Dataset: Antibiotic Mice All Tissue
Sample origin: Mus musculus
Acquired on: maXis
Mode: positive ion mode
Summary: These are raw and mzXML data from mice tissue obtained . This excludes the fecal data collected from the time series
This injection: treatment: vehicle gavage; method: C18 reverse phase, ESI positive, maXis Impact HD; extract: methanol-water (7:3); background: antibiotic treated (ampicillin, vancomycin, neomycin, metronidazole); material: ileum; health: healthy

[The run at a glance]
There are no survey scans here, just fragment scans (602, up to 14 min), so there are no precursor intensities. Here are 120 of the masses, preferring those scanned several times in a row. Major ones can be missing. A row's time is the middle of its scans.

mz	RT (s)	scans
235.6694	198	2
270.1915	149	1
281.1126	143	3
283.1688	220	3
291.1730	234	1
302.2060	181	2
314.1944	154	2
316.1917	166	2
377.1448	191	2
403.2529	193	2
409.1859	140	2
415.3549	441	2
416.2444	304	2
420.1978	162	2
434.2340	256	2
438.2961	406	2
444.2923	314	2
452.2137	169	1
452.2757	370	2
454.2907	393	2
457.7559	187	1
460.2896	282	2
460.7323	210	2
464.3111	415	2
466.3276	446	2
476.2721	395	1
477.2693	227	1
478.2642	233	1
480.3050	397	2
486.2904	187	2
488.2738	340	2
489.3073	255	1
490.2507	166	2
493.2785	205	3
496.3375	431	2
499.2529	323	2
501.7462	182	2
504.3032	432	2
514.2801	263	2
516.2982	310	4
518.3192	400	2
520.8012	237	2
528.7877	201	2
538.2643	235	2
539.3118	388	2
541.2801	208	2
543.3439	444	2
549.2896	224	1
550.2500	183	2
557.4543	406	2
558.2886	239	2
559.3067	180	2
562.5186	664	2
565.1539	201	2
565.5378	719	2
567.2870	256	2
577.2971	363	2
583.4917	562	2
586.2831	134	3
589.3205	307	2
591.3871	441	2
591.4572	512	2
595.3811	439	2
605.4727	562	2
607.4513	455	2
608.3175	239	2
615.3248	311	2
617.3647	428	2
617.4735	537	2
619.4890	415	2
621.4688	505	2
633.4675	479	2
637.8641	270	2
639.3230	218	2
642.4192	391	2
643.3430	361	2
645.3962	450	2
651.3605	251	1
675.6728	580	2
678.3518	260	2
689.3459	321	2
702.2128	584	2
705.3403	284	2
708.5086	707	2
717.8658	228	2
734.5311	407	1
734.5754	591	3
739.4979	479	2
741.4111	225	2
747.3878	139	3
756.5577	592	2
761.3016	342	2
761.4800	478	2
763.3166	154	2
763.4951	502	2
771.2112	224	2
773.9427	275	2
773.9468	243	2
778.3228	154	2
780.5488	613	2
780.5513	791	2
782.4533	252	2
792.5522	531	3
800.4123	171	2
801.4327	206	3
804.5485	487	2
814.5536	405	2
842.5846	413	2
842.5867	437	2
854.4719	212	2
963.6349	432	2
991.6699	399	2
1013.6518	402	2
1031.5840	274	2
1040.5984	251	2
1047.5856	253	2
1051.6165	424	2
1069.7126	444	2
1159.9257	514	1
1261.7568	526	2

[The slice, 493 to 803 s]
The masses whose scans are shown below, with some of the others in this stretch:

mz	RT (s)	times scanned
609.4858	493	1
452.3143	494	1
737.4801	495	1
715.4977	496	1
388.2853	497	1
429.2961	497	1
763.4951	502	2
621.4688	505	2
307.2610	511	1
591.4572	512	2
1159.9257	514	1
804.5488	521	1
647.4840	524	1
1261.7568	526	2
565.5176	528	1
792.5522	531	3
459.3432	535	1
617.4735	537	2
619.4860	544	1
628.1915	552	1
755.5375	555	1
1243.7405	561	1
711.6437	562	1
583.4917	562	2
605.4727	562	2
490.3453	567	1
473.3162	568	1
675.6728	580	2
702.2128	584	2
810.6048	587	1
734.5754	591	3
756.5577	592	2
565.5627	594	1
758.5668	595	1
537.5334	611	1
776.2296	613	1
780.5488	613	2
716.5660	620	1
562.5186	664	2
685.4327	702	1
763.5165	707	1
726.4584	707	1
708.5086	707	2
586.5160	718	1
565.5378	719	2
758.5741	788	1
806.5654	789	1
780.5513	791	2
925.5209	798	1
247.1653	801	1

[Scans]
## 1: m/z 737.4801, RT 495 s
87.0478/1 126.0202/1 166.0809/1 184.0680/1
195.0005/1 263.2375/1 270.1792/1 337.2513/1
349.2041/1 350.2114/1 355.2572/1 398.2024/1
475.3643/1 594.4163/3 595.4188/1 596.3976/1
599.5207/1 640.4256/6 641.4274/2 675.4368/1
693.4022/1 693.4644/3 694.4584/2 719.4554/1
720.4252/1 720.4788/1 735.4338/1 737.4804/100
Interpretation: Likely formula C40H66N4O7 ([M+Na]+, ion C40H66N4NaO7+). Confidence 0.89. Class: Polypeptides. This ion alone may not settle the call.
Assigned peaks: 737.4804: C40H66N4NaO7+ (precursor); 720.4788: C40H65N4NaO6+•; 693.4644: C39H64N3NaO6+•; 596.3976: C33H55N3NaO5+; 594.4163: C37H56NO5+; 398.2024: C20H29N3NaO4+; 350.2114: C23H28NO2+; 349.2041: C12H30N4NaO6+; 337.2513: C24H33O+; 263.2375: C18H31O+; 195.0005: C5H4N2NaO5+; 184.0680: C5H11N3NaO3+; 166.0809: C4H12N3O4+

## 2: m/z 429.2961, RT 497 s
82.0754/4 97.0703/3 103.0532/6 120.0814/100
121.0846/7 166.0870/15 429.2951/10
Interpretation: Fragments with one fitting formula: 120.0814 C8H10N+, 103.0532 C8H7+. Often a marker: 120.0814 (phenylalanine immonium); isomers are possible. No confident formula. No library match.

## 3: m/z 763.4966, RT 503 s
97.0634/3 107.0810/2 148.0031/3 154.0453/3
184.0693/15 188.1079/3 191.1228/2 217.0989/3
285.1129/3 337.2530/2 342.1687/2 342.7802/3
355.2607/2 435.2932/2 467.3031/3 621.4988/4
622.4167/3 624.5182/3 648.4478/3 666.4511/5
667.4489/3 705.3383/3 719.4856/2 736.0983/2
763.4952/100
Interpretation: Ion formula probably C40H73N2NaO8P+. This ion alone may not settle the call. Confidence 0.71.
Assigned peaks: 763.4952: C40H73N2NaO8P+ (precursor); 719.4856: C39H71NNaO7P+•; 342.1687: C20H24NO4+; 337.2530: C24H33O+; 107.0810: C3H11N2O2+; 97.0634: C6H9O+

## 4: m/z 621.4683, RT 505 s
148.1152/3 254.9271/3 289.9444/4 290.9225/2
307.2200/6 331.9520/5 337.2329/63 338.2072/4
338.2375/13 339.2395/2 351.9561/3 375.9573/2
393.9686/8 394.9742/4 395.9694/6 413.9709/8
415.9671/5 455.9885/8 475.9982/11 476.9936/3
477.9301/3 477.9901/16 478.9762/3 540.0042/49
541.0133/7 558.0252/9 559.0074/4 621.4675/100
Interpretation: The ion is C35H66NaO7+. This ion alone may not settle the call.

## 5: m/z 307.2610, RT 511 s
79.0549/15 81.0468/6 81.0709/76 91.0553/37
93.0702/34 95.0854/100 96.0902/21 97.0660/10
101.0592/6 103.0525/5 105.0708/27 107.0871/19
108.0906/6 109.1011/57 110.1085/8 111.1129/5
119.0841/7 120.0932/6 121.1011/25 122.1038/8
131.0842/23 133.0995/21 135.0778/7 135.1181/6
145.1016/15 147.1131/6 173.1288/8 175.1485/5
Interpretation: Fragments with one fitting formula: 121.1011 C9H13+, 109.1011 C8H13+, 95.0854 C7H11+, 93.0702 C7H9+, 79.0549 C6H7+. No confident formula. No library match.

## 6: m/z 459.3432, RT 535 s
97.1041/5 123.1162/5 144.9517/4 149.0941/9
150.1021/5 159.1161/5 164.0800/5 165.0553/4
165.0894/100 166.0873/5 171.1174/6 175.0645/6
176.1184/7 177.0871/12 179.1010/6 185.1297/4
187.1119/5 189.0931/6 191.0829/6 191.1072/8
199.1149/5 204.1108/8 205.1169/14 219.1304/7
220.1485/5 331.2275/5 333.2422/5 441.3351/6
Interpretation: Ion formula probably C29H47O4+. Confidence 0.63. Class: Prenol lipids.
Assigned peaks: 441.3351: C29H45O3+; 333.2422: C21H33O3+; 331.2275: C21H31O3+; 191.1072: C12H15O2+; 187.1119: C13H15O+; 165.0894: C10H13O2+; 159.1161: C12H15+; 123.1162: C9H15+

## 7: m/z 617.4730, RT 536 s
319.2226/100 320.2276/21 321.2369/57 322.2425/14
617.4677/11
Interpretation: Likely formula C36H66O6 ([M+Na]+, ion C36H66NaO6+). Confidence 0.77.
Assigned peaks: 617.4677: C36H66NaO6+ (precursor); 321.2369: C18H34NaO3+; 319.2226: C18H32NaO3+

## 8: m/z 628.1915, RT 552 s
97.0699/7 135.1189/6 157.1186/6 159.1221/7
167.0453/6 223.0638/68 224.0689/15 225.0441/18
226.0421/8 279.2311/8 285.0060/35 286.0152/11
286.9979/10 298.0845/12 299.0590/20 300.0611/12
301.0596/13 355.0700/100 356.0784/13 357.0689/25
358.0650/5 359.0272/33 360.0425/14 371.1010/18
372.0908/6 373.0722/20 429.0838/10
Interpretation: Reads as siloxane background ion. Confidence 0.95.

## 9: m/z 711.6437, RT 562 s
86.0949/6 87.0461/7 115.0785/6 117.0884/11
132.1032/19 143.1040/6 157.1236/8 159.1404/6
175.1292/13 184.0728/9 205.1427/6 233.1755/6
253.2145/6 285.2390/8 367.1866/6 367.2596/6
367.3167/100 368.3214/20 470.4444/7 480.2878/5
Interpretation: Ion formula probably C42H88NaO6+. A better scan would help confirm this. Confidence 0.86.
Assigned peaks: 367.3167: C21H44NaO3+; 205.1427: C10H21O4+

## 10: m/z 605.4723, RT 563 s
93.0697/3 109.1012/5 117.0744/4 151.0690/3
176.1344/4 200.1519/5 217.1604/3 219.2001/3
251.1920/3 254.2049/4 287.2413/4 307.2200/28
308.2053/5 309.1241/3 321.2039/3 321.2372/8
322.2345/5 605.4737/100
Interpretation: Fragments with one fitting formula: 109.1012 C8H13+, 93.0697 C7H9+. No confident formula. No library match.

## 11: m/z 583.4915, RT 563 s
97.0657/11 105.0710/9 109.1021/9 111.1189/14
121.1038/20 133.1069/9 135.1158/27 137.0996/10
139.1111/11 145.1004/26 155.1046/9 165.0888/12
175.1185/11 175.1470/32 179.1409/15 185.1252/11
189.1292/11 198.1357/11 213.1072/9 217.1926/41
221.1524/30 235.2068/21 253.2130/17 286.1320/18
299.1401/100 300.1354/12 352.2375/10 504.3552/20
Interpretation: Fragments with one fitting formula: 145.1004 C11H13+, 135.1158 C10H15+. No confident formula. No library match.

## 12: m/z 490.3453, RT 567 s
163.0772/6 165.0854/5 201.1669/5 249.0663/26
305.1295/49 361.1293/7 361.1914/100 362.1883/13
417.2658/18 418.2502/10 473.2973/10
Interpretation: Ion formula probably C29H49NO3P+. Confidence 0.52.
Structure candidates for C29H45O3P [M+NH4]+, most likely first: CC(C)(C)c1ccc(OP(C)(=O)Oc2ccc(C(C)(C)C)cc2C(C)(C)C)c(C(C)(C)C)c1: 24%; bis(2,4-ditert-butylphenyl) methyl phosphite, COP(Oc1ccc(C(C)(C)C)cc1C(C)(C)C)Oc1ccc(C(C)(C)C)cc1C(C)(C)C: 7%; something else: 69%
Assigned peaks: 418.2502: C24H37NO3P+; 362.1883: C20H29NO3P+; 361.1914: C21H30O3P+; 305.1295: C17H22O3P+; 249.0663: C13H14O3P+

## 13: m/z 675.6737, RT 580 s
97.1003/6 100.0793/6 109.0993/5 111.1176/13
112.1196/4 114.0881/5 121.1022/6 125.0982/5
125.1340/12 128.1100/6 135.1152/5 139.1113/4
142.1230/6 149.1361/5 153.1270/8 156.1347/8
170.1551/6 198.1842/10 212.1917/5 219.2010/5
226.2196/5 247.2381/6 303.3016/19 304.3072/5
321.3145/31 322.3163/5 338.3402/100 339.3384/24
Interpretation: The ion is C44H87N2O2+. A better scan would help confirm this. Confidence 0.95.
Assigned peaks: 338.3402: C22H44NO+; 321.3145: C22H41O+; 303.3016: C22H39+; 247.2381: C13H31N2O2+; 198.1842: C12H24NO+; 153.1270: C10H17O+; 142.1230: C8H16NO+; 139.1113: C9H15O+; 97.1003: C7H13+

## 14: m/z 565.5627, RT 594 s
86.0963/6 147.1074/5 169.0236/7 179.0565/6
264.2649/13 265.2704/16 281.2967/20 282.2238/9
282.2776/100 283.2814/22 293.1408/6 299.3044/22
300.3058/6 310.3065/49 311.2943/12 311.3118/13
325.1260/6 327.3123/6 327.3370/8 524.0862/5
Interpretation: The ion is C36H73N2O2+. A better scan would help confirm this.

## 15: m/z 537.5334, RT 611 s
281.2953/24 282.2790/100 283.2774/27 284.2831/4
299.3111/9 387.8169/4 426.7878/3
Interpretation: Tentatively N-[2-(hexadecanoylamino)ethyl]hexadecanamide, CCCCCCCCCCCCCCCC(=O)NCCNC(=O)CCCCCCCCCCCCCCC or a related isomer (C34H68N2O2, [M+H]+). Confidence 0.68. Class: Fatty Acyls.
Assigned peaks: 282.2790: C18H36NO+; 281.2953: C18H37N2+

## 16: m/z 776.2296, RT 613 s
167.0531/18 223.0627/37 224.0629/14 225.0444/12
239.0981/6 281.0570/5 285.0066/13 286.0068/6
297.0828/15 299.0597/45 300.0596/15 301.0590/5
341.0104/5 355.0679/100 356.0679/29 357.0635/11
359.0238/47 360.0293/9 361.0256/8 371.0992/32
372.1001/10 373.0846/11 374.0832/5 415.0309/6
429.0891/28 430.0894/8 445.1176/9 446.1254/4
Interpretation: Reads as siloxane background ion. Confidence 0.95.

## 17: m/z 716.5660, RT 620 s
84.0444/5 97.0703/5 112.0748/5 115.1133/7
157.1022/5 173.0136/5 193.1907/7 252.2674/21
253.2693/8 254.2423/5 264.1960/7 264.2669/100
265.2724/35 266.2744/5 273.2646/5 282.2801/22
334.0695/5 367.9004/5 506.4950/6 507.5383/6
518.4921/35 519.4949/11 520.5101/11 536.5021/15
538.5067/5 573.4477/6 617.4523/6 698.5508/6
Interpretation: Likely the lipid HexCer 34:1;O3 (C40H77NO9, [M+H]+). A better scan would help confirm this. Confidence 0.89.
Assigned peaks: 698.5508: C40H76NO8+; 536.5021: C34H66NO3+; 520.5101: C34H66NO2+; 518.4921: C34H64NO2+; 264.2669: C18H34N+; 264.1960: C16H26NO2+; 252.2674: C17H34N+; 112.0748: C6H10NO+; 84.0444: C4H6NO+

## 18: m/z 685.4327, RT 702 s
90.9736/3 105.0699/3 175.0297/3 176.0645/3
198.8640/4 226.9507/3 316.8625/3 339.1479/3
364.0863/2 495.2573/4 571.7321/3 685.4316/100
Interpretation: Ion formula probably C42H63NaO4P+. This ion alone may not settle the call.

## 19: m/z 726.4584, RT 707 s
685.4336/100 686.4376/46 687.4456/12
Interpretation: Candidate ion formulas, none certain: C35H68NO14+, score 0.08. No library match.

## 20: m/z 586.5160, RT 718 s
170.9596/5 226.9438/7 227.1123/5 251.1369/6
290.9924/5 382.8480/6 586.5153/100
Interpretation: Ion formula probably C38H68NO3+. A better scan would help confirm this.

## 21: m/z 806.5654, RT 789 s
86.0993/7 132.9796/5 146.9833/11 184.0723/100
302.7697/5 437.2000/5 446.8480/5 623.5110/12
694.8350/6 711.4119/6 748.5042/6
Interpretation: Likely the lipid PC 38:6 (C46H80NO8P, [M+H]+). Confidence 0.87.
Assigned peaks: 623.5110: C38H72O4P+; 184.0723: C5H15NO4P+; 146.9833: C4H4O4P+

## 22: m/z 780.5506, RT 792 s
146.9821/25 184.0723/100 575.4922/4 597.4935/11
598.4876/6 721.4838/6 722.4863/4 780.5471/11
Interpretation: Ion formula probably C42H80NNaO8P+. Confidence 0.62. Class: Glycerophospholipids.
Assigned peaks: 780.5471: C42H80NNaO8P+ (precursor); 598.4876: C33H70NNaO4P+; 597.4935: C34H71NaO4P+; 146.9821: C2H5NaO4P+

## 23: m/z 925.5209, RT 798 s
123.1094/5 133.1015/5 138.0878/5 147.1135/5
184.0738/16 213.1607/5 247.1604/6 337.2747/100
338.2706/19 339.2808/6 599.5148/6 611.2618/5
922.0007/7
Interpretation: Tentatively the lipid LPE 16:1 (C21H42NO7P, [2M+Na]+). This ion alone may not settle the call. Confidence 0.50.
Assigned peaks: 611.2618: C20H50N2NaO13P2+; 138.0878: C6H13NNaO+; 133.1015: C10H13+

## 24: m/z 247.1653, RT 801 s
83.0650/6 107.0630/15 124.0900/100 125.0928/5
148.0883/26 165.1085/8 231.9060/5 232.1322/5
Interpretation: The ion is C12H19N6+. A better scan would help confirm this. Some main peaks are unassigned, so the spectrum may be mixed.

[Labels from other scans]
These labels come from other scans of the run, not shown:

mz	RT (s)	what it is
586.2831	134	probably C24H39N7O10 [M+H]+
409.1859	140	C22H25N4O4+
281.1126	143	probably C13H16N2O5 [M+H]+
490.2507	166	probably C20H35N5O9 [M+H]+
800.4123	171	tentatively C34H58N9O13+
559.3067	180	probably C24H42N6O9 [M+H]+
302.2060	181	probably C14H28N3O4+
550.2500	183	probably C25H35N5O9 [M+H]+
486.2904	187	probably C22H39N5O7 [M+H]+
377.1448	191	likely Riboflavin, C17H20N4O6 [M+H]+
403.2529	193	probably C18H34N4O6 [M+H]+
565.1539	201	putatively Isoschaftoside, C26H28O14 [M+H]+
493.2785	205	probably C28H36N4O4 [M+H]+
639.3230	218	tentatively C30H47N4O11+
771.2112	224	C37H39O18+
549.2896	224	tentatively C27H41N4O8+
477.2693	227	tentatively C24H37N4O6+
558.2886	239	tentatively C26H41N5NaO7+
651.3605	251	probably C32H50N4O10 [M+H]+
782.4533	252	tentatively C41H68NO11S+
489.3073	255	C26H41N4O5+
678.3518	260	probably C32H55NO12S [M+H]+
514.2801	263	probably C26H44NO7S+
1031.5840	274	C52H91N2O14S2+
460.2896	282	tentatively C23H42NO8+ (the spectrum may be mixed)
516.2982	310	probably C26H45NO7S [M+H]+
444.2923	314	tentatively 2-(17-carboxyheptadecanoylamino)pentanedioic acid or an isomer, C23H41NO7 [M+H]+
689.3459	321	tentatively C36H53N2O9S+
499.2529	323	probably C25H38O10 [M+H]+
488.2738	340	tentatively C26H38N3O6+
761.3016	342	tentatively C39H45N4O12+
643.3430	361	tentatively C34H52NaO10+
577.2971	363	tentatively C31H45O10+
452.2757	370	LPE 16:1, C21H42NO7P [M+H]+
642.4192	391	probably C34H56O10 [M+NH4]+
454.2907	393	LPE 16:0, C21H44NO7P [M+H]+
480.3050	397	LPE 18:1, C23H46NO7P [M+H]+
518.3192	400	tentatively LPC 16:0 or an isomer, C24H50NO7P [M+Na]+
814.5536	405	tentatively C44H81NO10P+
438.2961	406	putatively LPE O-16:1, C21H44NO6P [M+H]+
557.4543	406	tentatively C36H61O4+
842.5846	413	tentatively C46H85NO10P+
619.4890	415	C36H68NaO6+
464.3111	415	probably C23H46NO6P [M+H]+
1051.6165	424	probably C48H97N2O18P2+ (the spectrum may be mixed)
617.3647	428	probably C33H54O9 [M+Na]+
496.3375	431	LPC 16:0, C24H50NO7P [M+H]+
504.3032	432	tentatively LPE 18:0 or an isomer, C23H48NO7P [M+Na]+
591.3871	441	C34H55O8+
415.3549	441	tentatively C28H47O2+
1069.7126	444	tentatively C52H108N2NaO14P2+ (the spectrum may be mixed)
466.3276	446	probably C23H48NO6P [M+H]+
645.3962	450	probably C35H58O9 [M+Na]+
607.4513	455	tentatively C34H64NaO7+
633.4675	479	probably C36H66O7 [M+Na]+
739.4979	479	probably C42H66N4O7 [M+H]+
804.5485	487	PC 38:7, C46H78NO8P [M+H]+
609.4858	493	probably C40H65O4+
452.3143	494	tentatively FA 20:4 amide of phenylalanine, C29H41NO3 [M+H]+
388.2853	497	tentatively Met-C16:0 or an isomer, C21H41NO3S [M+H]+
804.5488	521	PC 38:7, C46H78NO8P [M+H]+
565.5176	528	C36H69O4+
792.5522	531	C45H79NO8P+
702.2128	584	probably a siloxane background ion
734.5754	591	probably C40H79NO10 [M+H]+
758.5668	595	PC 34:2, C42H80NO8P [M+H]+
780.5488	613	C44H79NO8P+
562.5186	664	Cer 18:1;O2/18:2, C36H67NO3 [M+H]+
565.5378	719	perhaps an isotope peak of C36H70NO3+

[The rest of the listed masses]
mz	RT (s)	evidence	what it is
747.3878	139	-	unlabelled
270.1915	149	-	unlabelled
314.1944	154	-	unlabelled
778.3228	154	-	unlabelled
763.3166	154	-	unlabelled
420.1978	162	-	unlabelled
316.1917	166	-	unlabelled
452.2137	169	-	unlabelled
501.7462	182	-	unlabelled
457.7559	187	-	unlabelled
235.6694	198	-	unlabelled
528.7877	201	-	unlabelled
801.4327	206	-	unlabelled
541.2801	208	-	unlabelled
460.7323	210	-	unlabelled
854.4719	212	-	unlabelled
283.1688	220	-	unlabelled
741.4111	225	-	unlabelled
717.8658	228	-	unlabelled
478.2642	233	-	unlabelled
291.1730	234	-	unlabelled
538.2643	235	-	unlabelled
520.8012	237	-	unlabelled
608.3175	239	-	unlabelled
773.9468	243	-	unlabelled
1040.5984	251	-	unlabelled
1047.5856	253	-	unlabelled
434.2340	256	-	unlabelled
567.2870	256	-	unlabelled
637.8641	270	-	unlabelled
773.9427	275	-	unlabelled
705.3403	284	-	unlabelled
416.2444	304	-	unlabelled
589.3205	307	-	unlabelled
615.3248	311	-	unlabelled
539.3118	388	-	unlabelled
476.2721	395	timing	probably [M+Na]+ of the molecule that gives 454.2907 (LPE 16:0)
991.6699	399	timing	probably [2M+H]+ of the molecule that gives 518.3192 (tentatively LPC 16:0 or an isomer)
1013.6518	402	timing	probably [2M+Na]+ of the molecule that gives 518.3192 (tentatively LPC 16:0 or an isomer)
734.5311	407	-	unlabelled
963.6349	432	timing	probably [2M+H]+ of the molecule that gives 504.3032 (tentatively LPE 18:0 or an isomer)
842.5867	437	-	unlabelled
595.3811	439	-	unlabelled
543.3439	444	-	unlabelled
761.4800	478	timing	probably [M+Na]+ of the molecule that gives 739.4979 (C42H66N4O7)
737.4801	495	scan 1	probably C40H66N4O7 [M+Na]+
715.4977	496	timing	probably [M+H]+ of the molecule that gives 737.4801 (C40H66N4O7)
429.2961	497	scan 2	unlabelled
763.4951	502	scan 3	tentatively C40H73N2NaO8P+
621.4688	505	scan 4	probably C35H66NaO7+
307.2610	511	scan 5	unlabelled
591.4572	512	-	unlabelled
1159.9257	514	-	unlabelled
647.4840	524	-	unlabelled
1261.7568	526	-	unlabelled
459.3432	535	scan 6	tentatively C29H47O4+
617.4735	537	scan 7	probably C36H66O6 [M+Na]+
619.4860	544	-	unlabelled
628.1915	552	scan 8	probably a siloxane background ion
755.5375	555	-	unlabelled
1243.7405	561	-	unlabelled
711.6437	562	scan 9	tentatively C42H88NaO6+
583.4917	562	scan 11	unlabelled
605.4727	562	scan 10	unlabelled
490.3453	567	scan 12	tentatively C29H49NO3P+
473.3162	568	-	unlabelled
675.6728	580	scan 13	probably C44H87N2O2+
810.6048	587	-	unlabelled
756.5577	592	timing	probably [M+Na]+ of the molecule that gives 734.5754 (C40H79NO10)
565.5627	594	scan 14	probably C36H73N2O2+
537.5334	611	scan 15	tentatively N-[2-(hexadecanoylamino)ethyl]hexadecanamide or an isomer, C34H68N2O2 [M+H]+, usually a lab contaminant
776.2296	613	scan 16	probably a siloxane background ion
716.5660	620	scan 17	likely HexCer 34:1;O3, C40H77NO9 [M+H]+
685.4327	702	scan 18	tentatively C42H63NaO4P+
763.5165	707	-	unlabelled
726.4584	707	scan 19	unlabelled
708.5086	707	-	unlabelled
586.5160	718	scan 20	tentatively C38H68NO3+
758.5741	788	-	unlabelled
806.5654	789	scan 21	likely PC 38:6, C46H80NO8P [M+H]+
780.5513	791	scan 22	tentatively C42H80NNaO8P+
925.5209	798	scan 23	tentatively LPE 16:1, C21H42NO7P [2M+Na]+
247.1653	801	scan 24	probably C12H19N6+ (the spectrum may be mixed)

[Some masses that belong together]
- At 393 s, 2 masses probably come from one molecule, LPE 16:0 (C21H44NO7P): 454.2907 [M+H]+ and 476.2721 [M+Na]+.
- At 400 s, 3 masses probably come from one molecule, tentatively LPC 16:0 or an isomer (C24H50NO7P): 518.3192 [M+Na]+, 991.6699 [2M+H]+ and 1013.6518 [2M+Na]+.
- At 432 s, 2 masses probably come from one molecule, tentatively LPE 18:0 or an isomer (C23H48NO7P): 504.3032 [M+Na]+ and 963.6349 [2M+H]+.
- At 479 s, 2 masses probably come from one molecule, C42H66N4O7: 739.4979 [M+H]+ and 761.4800 [M+Na]+.
- At 495 s, 2 masses probably come from one molecule, C40H66N4O7: 737.4801 [M+Na]+ and 715.4977 [M+H]+.
- At 591 s, 2 masses probably come from one molecule, C40H79NO10: 734.5754 [M+H]+ and 756.5577 [M+Na]+.